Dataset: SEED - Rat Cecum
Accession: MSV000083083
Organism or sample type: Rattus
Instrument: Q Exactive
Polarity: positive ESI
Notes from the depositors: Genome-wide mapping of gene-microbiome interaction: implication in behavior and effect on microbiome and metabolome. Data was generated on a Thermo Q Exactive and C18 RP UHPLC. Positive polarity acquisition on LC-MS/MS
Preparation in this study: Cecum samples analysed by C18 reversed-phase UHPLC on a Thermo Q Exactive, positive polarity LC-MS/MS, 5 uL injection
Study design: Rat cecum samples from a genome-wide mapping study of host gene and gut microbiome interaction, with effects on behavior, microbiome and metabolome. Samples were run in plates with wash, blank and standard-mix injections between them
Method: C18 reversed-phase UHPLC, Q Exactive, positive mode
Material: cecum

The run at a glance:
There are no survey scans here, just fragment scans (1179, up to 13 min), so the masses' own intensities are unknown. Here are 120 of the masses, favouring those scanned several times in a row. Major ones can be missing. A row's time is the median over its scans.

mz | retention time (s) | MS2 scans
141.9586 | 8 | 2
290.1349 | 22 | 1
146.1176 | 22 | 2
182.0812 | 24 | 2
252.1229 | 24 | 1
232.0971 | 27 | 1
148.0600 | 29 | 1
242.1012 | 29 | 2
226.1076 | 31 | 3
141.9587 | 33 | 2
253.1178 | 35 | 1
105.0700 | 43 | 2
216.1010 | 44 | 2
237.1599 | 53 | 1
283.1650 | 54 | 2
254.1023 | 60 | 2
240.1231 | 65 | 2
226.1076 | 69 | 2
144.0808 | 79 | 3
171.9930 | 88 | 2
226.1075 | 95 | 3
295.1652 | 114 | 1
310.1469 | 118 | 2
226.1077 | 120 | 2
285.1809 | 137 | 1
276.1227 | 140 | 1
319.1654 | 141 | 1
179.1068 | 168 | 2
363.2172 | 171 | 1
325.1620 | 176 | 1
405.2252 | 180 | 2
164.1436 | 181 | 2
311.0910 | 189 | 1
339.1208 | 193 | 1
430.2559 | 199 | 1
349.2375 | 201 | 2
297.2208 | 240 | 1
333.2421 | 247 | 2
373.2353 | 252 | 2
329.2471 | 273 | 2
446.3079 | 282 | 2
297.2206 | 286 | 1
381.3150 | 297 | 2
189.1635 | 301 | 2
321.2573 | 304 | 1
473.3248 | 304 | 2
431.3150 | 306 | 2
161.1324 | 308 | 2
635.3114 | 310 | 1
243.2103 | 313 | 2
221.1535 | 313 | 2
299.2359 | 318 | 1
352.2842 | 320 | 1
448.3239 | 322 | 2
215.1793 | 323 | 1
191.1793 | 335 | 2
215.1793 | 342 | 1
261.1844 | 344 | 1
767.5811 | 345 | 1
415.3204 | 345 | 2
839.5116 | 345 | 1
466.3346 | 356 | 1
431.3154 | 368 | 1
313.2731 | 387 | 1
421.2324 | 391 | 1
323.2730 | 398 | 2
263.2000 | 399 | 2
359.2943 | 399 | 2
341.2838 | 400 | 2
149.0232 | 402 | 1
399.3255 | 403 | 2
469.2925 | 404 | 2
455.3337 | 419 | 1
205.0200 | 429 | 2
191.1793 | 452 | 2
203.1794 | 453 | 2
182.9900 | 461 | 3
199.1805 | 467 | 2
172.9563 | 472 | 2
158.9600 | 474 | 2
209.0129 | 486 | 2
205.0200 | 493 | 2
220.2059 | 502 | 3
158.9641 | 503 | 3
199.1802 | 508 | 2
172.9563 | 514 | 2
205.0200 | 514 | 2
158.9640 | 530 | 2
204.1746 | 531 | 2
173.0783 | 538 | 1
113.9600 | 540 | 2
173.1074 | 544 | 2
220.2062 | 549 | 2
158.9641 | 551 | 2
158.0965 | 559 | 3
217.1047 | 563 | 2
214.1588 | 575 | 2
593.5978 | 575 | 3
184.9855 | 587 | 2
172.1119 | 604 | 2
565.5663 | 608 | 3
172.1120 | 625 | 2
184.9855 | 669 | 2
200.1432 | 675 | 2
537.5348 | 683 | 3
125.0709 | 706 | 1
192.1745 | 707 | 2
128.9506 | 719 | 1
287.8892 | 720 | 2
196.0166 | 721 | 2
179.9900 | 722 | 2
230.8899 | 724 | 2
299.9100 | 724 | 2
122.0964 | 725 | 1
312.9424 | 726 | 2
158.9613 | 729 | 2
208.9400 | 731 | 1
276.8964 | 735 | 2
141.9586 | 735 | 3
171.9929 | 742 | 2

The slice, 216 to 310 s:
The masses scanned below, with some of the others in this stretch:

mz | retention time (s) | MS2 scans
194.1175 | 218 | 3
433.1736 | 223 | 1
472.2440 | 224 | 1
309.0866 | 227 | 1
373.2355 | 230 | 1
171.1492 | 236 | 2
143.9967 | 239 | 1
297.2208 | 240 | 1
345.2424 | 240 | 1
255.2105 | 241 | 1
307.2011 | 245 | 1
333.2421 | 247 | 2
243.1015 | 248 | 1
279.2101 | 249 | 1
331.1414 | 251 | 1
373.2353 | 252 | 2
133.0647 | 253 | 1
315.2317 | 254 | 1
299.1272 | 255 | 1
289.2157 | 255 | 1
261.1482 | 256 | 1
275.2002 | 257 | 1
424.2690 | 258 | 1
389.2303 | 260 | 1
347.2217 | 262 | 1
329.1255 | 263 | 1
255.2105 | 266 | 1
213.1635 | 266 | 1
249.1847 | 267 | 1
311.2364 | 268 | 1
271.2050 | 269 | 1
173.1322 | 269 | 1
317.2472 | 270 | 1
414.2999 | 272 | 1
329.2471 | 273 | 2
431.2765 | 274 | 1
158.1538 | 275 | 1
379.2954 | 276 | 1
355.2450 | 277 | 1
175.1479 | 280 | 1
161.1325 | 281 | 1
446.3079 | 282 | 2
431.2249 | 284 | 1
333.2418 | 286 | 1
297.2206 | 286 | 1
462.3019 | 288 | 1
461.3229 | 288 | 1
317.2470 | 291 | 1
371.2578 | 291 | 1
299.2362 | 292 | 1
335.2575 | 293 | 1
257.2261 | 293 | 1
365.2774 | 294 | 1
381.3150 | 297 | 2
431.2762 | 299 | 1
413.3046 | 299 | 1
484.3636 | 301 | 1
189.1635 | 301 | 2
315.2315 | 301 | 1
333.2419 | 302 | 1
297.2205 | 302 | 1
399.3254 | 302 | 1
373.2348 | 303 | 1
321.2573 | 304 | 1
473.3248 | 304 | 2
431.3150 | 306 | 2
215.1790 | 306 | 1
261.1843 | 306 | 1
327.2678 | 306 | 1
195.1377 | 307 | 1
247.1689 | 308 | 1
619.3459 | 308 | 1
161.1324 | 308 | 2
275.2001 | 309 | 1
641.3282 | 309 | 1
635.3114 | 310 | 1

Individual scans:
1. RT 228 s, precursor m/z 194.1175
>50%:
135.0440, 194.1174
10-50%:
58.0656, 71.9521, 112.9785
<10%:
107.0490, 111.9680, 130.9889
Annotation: C11H16NO2+; most likely C11H16NO2 as [M]+. No structure assigned. Confidence 0.81.
Peak formulas, by exact mass: 194.1174 = precursor; 135.0440 = C8H7O2+; 107.0490 = C7H7O+; 58.0656 = C3H8N+
Possible structures for C11H16NO2 [M]+ (probability): (4-carboxyphenyl)methyl-trimethylazanium, C[N+](C)(C)Cc1ccc(C(=O)O)cc1: 48%; (3-carboxyphenyl)methyl-trimethylazanium, C[N+](C)(C)Cc1cccc(C(=O)O)c1: 3%; something else: 49%

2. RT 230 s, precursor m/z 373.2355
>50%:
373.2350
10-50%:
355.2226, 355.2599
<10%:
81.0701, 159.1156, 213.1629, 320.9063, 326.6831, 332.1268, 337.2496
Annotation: Tentative composition C21H34NaO4+. This scan alone may not settle the call.

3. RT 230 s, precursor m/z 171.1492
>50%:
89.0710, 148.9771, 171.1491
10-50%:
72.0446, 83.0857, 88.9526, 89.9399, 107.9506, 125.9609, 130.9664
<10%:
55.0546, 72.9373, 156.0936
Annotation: Tentative composition C9H19N2O+.

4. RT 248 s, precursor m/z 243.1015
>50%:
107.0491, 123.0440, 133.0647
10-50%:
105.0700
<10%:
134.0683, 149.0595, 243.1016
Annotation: [M+H]+ of Equol (C15H14O3); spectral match. c1cc2c(cc1O)OCC(c1ccc(O)cc1)C2.
Peak formulas, by exact mass: 243.1016 = precursor; 149.0595 = C9H9O2+ (*C1COc2cc(O)ccc2C1); 133.0647 = C9H9O+; 123.0440 = C7H7O2+; 107.0491 = C7H7O+ hydroxybenzyl; 105.0700 = C8H9+

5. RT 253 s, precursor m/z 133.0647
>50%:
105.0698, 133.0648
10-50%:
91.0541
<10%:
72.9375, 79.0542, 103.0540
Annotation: Composition C9H9O+; not identified further. Confidence 1.00.
Peak formulas, by exact mass: 133.0648 = precursor; 105.0698 = C8H9+; 103.0540 = C8H7+; 91.0541 = C7H7+; 79.0542 = C6H7+

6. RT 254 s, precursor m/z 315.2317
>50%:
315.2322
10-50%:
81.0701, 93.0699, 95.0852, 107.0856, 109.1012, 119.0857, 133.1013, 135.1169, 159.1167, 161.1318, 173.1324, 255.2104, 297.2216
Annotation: Composition C21H31O2+; not identified further. Confidence 1.00.
Peak formulas, by exact mass: 315.2322 = precursor; 297.2216 = C21H29O+; 255.2104 = C19H27+; 173.1324 = C13H17+; 161.1318 = C12H17+; 159.1167 = C12H15+; 135.1169 = C10H15+; 133.1013 = C10H13+; 119.0857 = C9H11+; 109.1012 = C8H13+; 107.0856 = C8H11+; 95.0852 = C7H11+; 93.0699 = C7H9+; 81.0701 = C6H9+

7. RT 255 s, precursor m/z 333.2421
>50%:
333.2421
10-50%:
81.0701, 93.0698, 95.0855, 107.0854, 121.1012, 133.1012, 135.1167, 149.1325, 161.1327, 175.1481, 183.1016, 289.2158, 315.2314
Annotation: Composition C21H33O3+; not identified further. Confidence 1.00.
Peak formulas, by exact mass: 333.2421 = precursor; 315.2314 = C21H31O2+; 289.2158 = C19H29O2+; 183.1016 = C10H15O3+; 175.1481 = C13H19+; 161.1327 = C12H17+; 149.1325 = C11H17+; 135.1167 = C10H15+; 133.1012 = C10H13+; 121.1012 = C9H13+; 107.0854 = C8H11+; 95.0855 = C7H11+; 93.0698 = C7H9+; 81.0701 = C6H9+
Possible structures (probability): Alfaxalone, CC(=O)C1CCC2C3CCC4CC(O)CCC4(C)C3C(=O)CC12C as [M+H]+: 28%; CC12CCC(O)CC1CCC1C2CCC2(C)C1CCC2(O)CC(=O)O as [M+H-H2O]+: 9%; Tetrahydrodeoxycortisol, CC12CCC(O)CC1CCC1C2CCC2(C)C1CCC2(O)C(=O)CO as [M+H-H2O]+: 7%; CC12CCCC1C1CCC3CC(CC(=O)O)C=C(O)C3(C)C1CC2 as [M+H]+: 4%; something else: 52%

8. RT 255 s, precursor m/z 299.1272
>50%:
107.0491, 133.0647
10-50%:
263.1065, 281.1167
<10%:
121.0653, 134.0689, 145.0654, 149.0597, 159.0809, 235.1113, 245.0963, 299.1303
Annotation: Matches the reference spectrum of Enterolactone. Formula C18H18O4, ion [M+H]+, structure O=C1OCC(Cc2cccc(O)c2)C1Cc1cccc(O)c1.
Peak formulas, by exact mass: 299.1303 = precursor; 281.1167 = C18H17O3+; 263.1065 = C18H15O2+; 245.0963 = C18H13O+; 235.1113 = C17H15O+; 159.0809 = C11H11O+; 149.0597 = C9H9O2+; 145.0654 = C10H9O+; 133.0647 = C9H9O+; 121.0653 = C8H9O+; 107.0491 = C7H7O+ (*Cc1cccc(O)c1)

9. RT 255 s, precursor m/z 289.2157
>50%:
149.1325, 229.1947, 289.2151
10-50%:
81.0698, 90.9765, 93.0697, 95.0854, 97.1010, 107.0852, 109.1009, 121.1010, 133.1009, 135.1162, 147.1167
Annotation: Composition C19H29O2+; not identified further. Confidence 1.00.
Peak formulas, by exact mass: 289.2151 = precursor; 229.1947 = C17H25+; 149.1325 = C11H17+; 147.1167 = C11H15+; 135.1162 = C10H15+; 133.1009 = C10H13+; 121.1010 = C9H13+; 109.1009 = C8H13+; 107.0852 = C8H11+; 97.1010 = C7H13+; 95.0854 = C7H11+; 93.0697 = C7H9+; 81.0698 = C6H9+

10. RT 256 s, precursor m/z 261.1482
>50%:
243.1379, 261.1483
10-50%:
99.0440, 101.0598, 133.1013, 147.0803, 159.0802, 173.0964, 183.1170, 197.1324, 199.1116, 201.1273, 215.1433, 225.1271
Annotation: Composition C16H21O3+; not identified further. Confidence 1.00.
Peak formulas, by exact mass: 261.1483 = precursor; 243.1379 = C16H19O2+; 225.1271 = C16H17O+; 215.1433 = C15H19O+; 201.1273 = C14H17O+; 199.1116 = C14H15O+; 197.1324 = C15H17+; 183.1170 = C14H15+; 173.0964 = C12H13O+; 159.0802 = C11H11O+; 147.0803 = C10H11O+; 133.1013 = C10H13+; 101.0598 = C5H9O2+; 99.0440 = C5H7O2+

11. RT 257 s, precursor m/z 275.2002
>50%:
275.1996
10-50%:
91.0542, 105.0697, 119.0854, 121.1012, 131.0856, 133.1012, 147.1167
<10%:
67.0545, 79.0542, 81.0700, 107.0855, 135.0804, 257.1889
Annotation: Composition C18H27O2+; not identified further. Confidence 1.00.
Peak formulas, by exact mass: 275.1996 = precursor; 257.1889 = C18H25O+; 147.1167 = C11H15+; 135.0804 = C9H11O+; 133.1012 = C10H13+; 131.0856 = C10H11+; 121.1012 = C9H13+; 119.0854 = C9H11+; 107.0855 = C8H11+; 105.0697 = C8H9+; 91.0542 = C7H7+; 81.0700 = C6H9+; 79.0542 = C6H7+; 67.0545 = C5H7+

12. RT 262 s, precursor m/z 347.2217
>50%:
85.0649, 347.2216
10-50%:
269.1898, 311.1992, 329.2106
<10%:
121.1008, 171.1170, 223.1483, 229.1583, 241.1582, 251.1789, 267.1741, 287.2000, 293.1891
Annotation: Composition C21H31O4+; not identified further. Confidence 1.00.
Peak formulas, by exact mass: 347.2216 = precursor; 329.2106 = C21H29O3+; 311.1992 = C21H27O2+; 293.1891 = C21H25O+; 287.2000 = C19H27O2+; 269.1898 = C19H25O+; 267.1741 = C19H23O+; 251.1789 = C19H23+; 241.1582 = C17H21O+; 229.1583 = C16H21O+; 171.1170 = C13H15+; 121.1008 = C9H13+; 85.0649 = C5H9O+

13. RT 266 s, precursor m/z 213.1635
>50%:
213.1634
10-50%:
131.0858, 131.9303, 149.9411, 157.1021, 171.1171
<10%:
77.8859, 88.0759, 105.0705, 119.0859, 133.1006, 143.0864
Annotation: Composition C16H21+; not identified further. Confidence 0.99.
Peak formulas, by exact mass: 213.1634 = precursor; 171.1171 = C13H15+; 157.1021 = C12H13+; 143.0864 = C11H11+; 133.1006 = C10H13+; 131.0858 = C10H11+; 119.0859 = C9H11+; 105.0705 = C8H9+
Possible structures for C16H22O [M+H-H2O]+ (probability): 1,1,4a-trimethyl-3,4,9,9a-tetrahydro-2H-fluoren-9-ol, CC1(C)CCCC2(C)c3ccccc3C(O)C12: 8%; 1,4a-dimethyl-2,3,4,9,10,10a-hexahydrophenanthren-1-ol, CC1(O)CCCC2(C)c3ccccc3CCC12: 6%; 2,4a-dimethyl-1,3,4,9,10,10a-hexahydrophenanthren-2-ol, CC1(O)CCC2(C)c3ccccc3CCC2C1: 5%; something else: 81%

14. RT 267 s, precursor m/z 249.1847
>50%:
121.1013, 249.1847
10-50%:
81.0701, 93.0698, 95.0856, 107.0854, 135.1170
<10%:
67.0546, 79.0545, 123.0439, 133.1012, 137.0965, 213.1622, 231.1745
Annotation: Composition C16H25O2+; not identified further. Confidence 1.00.
Peak formulas, by exact mass: 249.1847 = precursor; 231.1745 = C16H23O+; 137.0965 = C9H13O+; 135.1170 = C10H15+; 133.1012 = C10H13+; 123.0439 = C7H7O2+; 121.1013 = C9H13+; 107.0854 = C8H11+; 95.0856 = C7H11+; 93.0698 = C7H9+; 81.0701 = C6H9+; 79.0545 = C6H7+; 67.0546 = C5H7+

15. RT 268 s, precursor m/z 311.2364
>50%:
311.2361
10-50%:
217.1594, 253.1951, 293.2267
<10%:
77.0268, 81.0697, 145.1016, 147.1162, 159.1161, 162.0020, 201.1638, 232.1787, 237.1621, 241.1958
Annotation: Composition C22H31O+; not identified further. Confidence 0.99.
Peak formulas, by exact mass: 311.2361 = precursor; 293.2267 = C22H29+; 253.1951 = C19H25+; 241.1958 = C18H25+; 217.1594 = C15H21O+; 201.1638 = C15H21+; 159.1161 = C12H15+; 147.1162 = C11H15+; 145.1016 = C11H13+; 81.0697 = C6H9+

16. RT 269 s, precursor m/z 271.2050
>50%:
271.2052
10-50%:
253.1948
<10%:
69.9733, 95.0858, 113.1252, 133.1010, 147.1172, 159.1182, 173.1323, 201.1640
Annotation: Composition C19H27O+; not identified further. Confidence 0.99.
Peak formulas, by exact mass: 271.2052 = precursor; 253.1948 = C19H25+; 201.1640 = C15H21+; 173.1323 = C13H17+; 147.1172 = C11H15+; 133.1010 = C10H13+; 95.0858 = C7H11+

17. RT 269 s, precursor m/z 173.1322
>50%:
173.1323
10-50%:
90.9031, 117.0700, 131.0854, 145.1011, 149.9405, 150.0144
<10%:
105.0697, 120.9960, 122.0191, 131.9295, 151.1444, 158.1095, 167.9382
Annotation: Composition C13H17+; not identified further. Possibly formed in the source. Confidence 1.00.
Peak formulas, by exact mass: 173.1323 = precursor; 158.1095 = C12H14+•; 145.1011 = C11H13+; 131.0854 = C10H11+; 117.0700 = C9H9+; 105.0697 = C8H9+

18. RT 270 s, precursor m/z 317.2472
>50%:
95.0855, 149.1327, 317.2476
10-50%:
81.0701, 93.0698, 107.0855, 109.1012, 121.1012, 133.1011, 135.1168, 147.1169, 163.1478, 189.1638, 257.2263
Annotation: Composition C21H33O2+; not identified further. Confidence 1.00.
Peak formulas, by exact mass: 317.2476 = precursor; 257.2263 = C19H29+; 189.1638 = C14H21+; 163.1478 = C12H19+; 149.1327 = C11H17+; 147.1169 = C11H15+; 135.1168 = C10H15+; 133.1011 = C10H13+; 121.1012 = C9H13+; 109.1012 = C8H13+; 107.0855 = C8H11+; 95.0855 = C7H11+; 93.0698 = C7H9+; 81.0701 = C6H9+

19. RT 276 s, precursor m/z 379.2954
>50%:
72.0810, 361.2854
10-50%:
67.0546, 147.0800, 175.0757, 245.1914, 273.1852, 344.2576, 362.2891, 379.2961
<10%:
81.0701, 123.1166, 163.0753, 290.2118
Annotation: C22H39N2O3+; most likely C22H38N2O3 as [M+H]+. No structure assigned. Confidence 0.90.
Peak formulas, by exact mass: 379.2961 = precursor; 361.2854 = C22H37N2O2+; 344.2576 = C22H34NO2+; 290.2118 = C18H28NO2+; 175.0757 = C11H11O2+; 163.0753 = C10H11O2+; 147.0800 = C10H11O+; 123.1166 = C9H15+; 81.0701 = C6H9+; 72.0810 = C4H10N+; 67.0546 = C5H7+

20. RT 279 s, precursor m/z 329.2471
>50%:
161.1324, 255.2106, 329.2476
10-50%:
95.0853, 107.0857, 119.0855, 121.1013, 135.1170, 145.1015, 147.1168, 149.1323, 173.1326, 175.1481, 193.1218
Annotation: Composition C22H33O2+; not identified further. Confidence 1.00.
Peak formulas, by exact mass: 329.2476 = precursor; 255.2106 = C19H27+; 193.1218 = C12H17O2+; 175.1481 = C13H19+; 173.1326 = C13H17+; 161.1324 = C12H17+; 149.1323 = C11H17+; 147.1168 = C11H15+; 145.1015 = C11H13+; 135.1170 = C10H15+; 121.1013 = C9H13+; 119.0855 = C9H11+; 107.0857 = C8H11+; 95.0853 = C7H11+

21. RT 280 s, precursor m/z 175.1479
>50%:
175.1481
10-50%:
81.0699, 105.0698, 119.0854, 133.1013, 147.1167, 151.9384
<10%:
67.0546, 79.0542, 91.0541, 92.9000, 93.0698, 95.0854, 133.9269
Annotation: Composition C13H19+; not identified further. Confidence 1.00.
Peak formulas, by exact mass: 175.1481 = precursor; 147.1167 = C11H15+; 133.1013 = C10H13+; 119.0854 = C9H11+; 105.0698 = C8H9+; 95.0854 = C7H11+; 93.0698 = C7H9+; 91.0541 = C7H7+; 81.0699 = C6H9+; 79.0542 = C6H7+; 67.0546 = C5H7+

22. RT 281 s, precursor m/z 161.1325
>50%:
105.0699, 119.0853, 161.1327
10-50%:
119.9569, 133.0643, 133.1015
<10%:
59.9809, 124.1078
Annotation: Composition C12H17+; not identified further. Confidence 1.00.
Peak formulas, by exact mass: 161.1327 = precursor; 133.1015 = C10H13+; 119.0853 = C9H11+; 105.0699 = C8H9+
Possible structures for C12H18O [M+H-H2O]+ (probability): 1-ethenyl-2-methyl-5-prop-1-en-2-ylcyclohex-2-en-1-ol, C=CC1(O)CC(C(=C)C)CC=C1C: 6%; CC1(C)C2CC=C(C3(O)CC3)C1C2: 6%; 3-(6,6-dimethyl-2-bicyclo[3.1.1]hept-2-enyl)prop-2-en-1-ol, CC1(C)C2CC=C(C=CCO)C1C2: 4%; 4,7-dimethyl-2,3,4,4a,5,6-hexahydronaphthalen-2-ol, CC1=CC2=CC(O)CC(C)C2CC1: 3%; something else: 81%

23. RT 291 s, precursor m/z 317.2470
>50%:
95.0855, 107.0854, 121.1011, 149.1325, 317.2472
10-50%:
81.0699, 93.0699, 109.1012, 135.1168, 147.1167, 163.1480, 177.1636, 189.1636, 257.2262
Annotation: Composition C21H33O2+; not identified further. Confidence 1.00.
Peak formulas, by exact mass: 317.2472 = precursor; 257.2262 = C19H29+; 189.1636 = C14H21+; 177.1636 = C13H21+; 163.1480 = C12H19+; 149.1325 = C11H17+; 147.1167 = C11H15+; 135.1168 = C10H15+; 121.1011 = C9H13+; 109.1012 = C8H13+; 107.0854 = C8H11+; 95.0855 = C7H11+; 93.0699 = C7H9+; 81.0699 = C6H9+

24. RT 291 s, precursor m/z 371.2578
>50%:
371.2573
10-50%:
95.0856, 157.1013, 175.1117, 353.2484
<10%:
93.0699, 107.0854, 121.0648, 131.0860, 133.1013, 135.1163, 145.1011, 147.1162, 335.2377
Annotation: Composition C24H35O3+; not identified further. Confidence 1.00.
Peak formulas, by exact mass: 371.2573 = precursor; 353.2484 = C24H33O2+; 335.2377 = C24H31O+; 175.1117 = C12H15O+; 157.1013 = C12H13+; 147.1162 = C11H15+; 145.1011 = C11H13+; 135.1163 = C10H15+; 133.1013 = C10H13+; 131.0860 = C10H11+; 121.0648 = C8H9O+; 107.0854 = C8H11+; 95.0856 = C7H11+; 93.0699 = C7H9+
Possible structures for C24H34O3 [M+H]+ (probability): CC(CCC(=O)O)C1CCC2C3C(=O)C=C4C=CCCC4(C)C3CCC12C (in silico): 5%; 3-Oxo-5beta-chola-7,9(11)-dien-24-oic Acid, CC(CCC(=O)O)C1CCC2C3=CCC4CC(=O)CCC4(C)C3=CCC21C: 5%; something else: 90%

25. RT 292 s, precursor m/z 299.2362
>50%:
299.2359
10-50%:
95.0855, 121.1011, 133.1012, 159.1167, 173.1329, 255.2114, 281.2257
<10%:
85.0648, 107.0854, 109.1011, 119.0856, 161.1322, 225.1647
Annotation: Composition C21H31O+; not identified further. Confidence 1.00.
Peak formulas, by exact mass: 299.2359 = precursor; 281.2257 = C21H29+; 255.2114 = C19H27+; 173.1329 = C13H17+; 161.1322 = C12H17+; 159.1167 = C12H15+; 133.1012 = C10H13+; 121.1011 = C9H13+; 119.0856 = C9H11+; 109.1011 = C8H13+; 107.0854 = C8H11+; 95.0855 = C7H11+; 85.0648 = C5H9O+

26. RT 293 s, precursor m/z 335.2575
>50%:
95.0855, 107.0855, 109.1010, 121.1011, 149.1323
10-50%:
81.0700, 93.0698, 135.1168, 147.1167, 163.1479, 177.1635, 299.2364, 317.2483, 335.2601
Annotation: Composition C21H35O3+; not identified further. Confidence 1.00.
Peak formulas, by exact mass: 335.2601 = precursor; 317.2483 = C21H33O2+; 299.2364 = C21H31O+; 177.1635 = C13H21+; 163.1479 = C12H19+; 149.1323 = C11H17+; 147.1167 = C11H15+; 135.1168 = C10H15+; 121.1011 = C9H13+; 109.1010 = C8H13+; 107.0855 = C8H11+; 95.0855 = C7H11+; 93.0698 = C7H9+; 81.0700 = C6H9+

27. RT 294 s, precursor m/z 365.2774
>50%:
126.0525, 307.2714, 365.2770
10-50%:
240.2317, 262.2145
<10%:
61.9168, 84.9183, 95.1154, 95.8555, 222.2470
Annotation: Lauramidopropyl betaine, CCCCCCCCCCCC(=O)NCCC[N+](C)(C)CC(=O)[O-] or a close isomer (C19H38N2O3, [M+Na]+). Confidence 0.93.
Peak formulas, by exact mass: 365.2770 = precursor; 307.2714 = C17H36N2NaO+; 262.2145 = C15H29NNaO+; 240.2317 = C15H30NO+; 126.0525 = C4H9NNaO2+

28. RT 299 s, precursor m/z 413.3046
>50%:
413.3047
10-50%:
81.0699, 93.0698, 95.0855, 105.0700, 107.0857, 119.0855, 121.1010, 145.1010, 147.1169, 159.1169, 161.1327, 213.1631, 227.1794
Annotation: Composition C27H41O3+; not identified further. Confidence 1.00. Likely class: Steroids and steroid derivatives.
Peak formulas, by exact mass: 413.3047 = precursor; 227.1794 = C17H23+; 213.1631 = C16H21+; 161.1327 = C12H17+; 159.1169 = C12H15+; 147.1169 = C11H15+; 145.1010 = C11H13+; 121.1010 = C9H13+; 119.0855 = C9H11+; 107.0857 = C8H11+; 105.0700 = C8H9+; 95.0855 = C7H11+; 93.0698 = C7H9+; 81.0699 = C6H9+

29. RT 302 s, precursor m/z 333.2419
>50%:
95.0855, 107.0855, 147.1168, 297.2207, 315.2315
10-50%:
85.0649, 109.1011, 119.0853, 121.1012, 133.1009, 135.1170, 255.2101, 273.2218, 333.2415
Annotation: C21H33O3+; most likely C21H32O3 as [M+H]+. No structure assigned. Confidence 0.87.
Peak formulas, by exact mass: 333.2415 = precursor; 315.2315 = C21H31O2+; 297.2207 = C21H29O+; 273.2218 = C19H29O+; 255.2101 = C19H27+; 147.1168 = C11H15+; 135.1170 = C10H15+; 133.1009 = C10H13+; 121.1012 = C9H13+; 119.0853 = C9H11+; 109.1011 = C8H13+; 107.0855 = C8H11+; 95.0855 = C7H11+; 85.0649 = C5H9O+
Possible structures for C21H32O3 [M+H]+ (probability): Alfaxalone, CC(=O)C1CCC2C3CCC4CC(O)CCC4(C)C3C(=O)CC12C: 24%; CC(=O)C1CCC2C3CCC4CCC(O)CC4(C)C3C(=O)CC12C: 6%; CC(=O)C1CCC2C3CCC4CCCC(O)C4(C)C3C(=O)CC12C: 5%; CC(=O)C1CCC2C3CCC4CC(O)C(=O)CC4(C)C3CCC12C: 5%; CC(=O)C1CCC2(C)C(CCC3C4CCC(=O)OC4(C)CCC32)C1 (in silico): 3%; something else: 57%

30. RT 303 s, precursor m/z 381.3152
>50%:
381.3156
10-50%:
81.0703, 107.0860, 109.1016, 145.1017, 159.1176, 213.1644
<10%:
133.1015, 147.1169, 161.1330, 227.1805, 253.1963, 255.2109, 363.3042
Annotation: Composition C27H41O+; not identified further. Confidence 1.00.
Peak formulas, by exact mass: 381.3156 = precursor; 363.3042 = C27H39+; 255.2109 = C19H27+; 213.1644 = C16H21+; 161.1330 = C12H17+; 159.1176 = C12H15+; 147.1169 = C11H15+; 145.1017 = C11H13+; 133.1015 = C10H13+; 109.1016 = C8H13+; 107.0860 = C8H11+; 81.0703 = C6H9+

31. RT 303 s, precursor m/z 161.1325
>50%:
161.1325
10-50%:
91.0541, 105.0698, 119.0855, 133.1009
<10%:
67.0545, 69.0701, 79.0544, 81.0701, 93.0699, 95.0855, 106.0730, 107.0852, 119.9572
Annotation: Composition C12H17+; not identified further. Confidence 0.99.
Peak formulas, by exact mass: 161.1325 = precursor; 133.1009 = C10H13+; 119.0855 = C9H11+; 107.0852 = C8H11+; 105.0698 = C8H9+; 95.0855 = C7H11+; 93.0699 = C7H9+; 91.0541 = C7H7+; 81.0701 = C6H9+; 79.0544 = C6H7+; 69.0701 = C5H9+; 67.0545 = C5H7+

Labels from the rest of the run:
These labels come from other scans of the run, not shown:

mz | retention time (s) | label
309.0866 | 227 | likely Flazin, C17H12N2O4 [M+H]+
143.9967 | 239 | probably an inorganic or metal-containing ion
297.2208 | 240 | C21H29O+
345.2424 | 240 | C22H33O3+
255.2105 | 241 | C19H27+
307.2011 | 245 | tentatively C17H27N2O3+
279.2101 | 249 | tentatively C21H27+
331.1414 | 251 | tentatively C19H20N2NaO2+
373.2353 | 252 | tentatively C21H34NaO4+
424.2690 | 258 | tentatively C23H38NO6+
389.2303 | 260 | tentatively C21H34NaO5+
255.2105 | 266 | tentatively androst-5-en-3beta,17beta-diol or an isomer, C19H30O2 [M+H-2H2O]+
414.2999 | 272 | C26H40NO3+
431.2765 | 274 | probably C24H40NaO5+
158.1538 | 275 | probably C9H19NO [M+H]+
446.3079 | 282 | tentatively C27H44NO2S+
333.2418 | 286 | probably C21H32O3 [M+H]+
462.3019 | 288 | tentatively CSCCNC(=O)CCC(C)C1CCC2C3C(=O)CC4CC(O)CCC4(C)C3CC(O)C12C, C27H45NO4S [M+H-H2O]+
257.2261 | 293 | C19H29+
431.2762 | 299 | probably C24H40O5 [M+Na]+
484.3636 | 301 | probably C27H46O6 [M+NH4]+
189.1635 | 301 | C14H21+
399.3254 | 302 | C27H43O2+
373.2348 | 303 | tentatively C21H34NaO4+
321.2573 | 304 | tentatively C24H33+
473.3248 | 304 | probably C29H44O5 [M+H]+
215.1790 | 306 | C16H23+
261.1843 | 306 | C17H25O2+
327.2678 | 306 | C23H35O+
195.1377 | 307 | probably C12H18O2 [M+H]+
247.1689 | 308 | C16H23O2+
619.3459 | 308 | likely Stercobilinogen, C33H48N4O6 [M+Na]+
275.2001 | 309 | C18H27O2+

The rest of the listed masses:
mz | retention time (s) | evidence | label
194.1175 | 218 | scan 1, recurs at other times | probably C11H16NO2 [M]+ (perhaps background, or a peak's tail)
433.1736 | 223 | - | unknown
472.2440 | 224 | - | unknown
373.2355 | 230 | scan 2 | tentatively C21H34NaO4+
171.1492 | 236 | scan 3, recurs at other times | tentatively C9H19N2O+ (perhaps background, or a peak's tail)
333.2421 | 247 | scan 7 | C21H33O3+
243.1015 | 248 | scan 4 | putatively Equol, C15H14O3 [M+H]+
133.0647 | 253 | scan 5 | C9H9O+
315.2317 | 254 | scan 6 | C21H31O2+
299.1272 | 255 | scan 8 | putatively Enterolactone, C18H18O4 [M+H]+
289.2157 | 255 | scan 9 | C19H29O2+
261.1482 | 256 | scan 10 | C16H21O3+
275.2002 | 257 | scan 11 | C18H27O2+
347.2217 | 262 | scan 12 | C21H31O4+
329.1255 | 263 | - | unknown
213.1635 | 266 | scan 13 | C16H21+
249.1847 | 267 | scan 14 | C16H25O2+
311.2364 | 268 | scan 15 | C22H31O+
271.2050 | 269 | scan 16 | C19H27O+
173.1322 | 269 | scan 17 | C13H17+
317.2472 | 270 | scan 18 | C21H33O2+
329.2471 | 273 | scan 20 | C22H33O2+
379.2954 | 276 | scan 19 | probably C22H38N2O3 [M+H]+
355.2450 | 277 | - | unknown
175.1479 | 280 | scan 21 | C13H19+
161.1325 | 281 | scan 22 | C12H17+
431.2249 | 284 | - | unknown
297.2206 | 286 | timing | probably [M+H-2H2O]+ of the molecule that gives 333.2418 (C21H32O3)
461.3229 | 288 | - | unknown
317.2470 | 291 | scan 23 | C21H33O2+
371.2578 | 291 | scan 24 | C24H35O3+
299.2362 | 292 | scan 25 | C21H31O+
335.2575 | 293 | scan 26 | C21H35O3+
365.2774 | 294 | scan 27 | Lauramidopropyl betaine or an isomer, C19H38N2O3 [M+Na]+, usually a lab contaminant
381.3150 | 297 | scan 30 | C27H41O+
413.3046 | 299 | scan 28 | C27H41O3+
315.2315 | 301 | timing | probably [M+H-H2O]+ of the molecule that gives 333.2419 (C21H32O3)
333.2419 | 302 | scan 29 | probably C21H32O3 [M+H]+
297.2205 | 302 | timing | probably [M+H-2H2O]+ of the molecule that gives 333.2419 (C21H32O3)
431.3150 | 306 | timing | probably [M+H-2H2O]+ of the molecule that gives 484.3636 (C27H46O6)
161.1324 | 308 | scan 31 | C12H17+
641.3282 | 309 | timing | probably [M+2Na-H]+ of the molecule that gives 619.3459 (likely Stercobilinogen)
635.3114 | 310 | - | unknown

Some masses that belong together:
- At 286 s, 2 masses probably come from one molecule, C21H32O3: 333.2418 [M+H]+ and 297.2206 [M+H-2H2O]+.
- At 301 s, 2 masses probably come from one molecule, C27H46O6: 484.3636 [M+NH4]+ and 431.3150 [M+H-2H2O]+.
- At 302 s, 3 masses probably come from one molecule, C21H32O3: 333.2419 [M+H]+, 315.2315 [M+H-H2O]+ and 297.2205 [M+H-2H2O]+.
- At 308 s, 2 masses probably come from one molecule, likely Stercobilinogen (C33H48N4O6): 619.3459 [M+Na]+ and 641.3282 [M+2Na-H]+.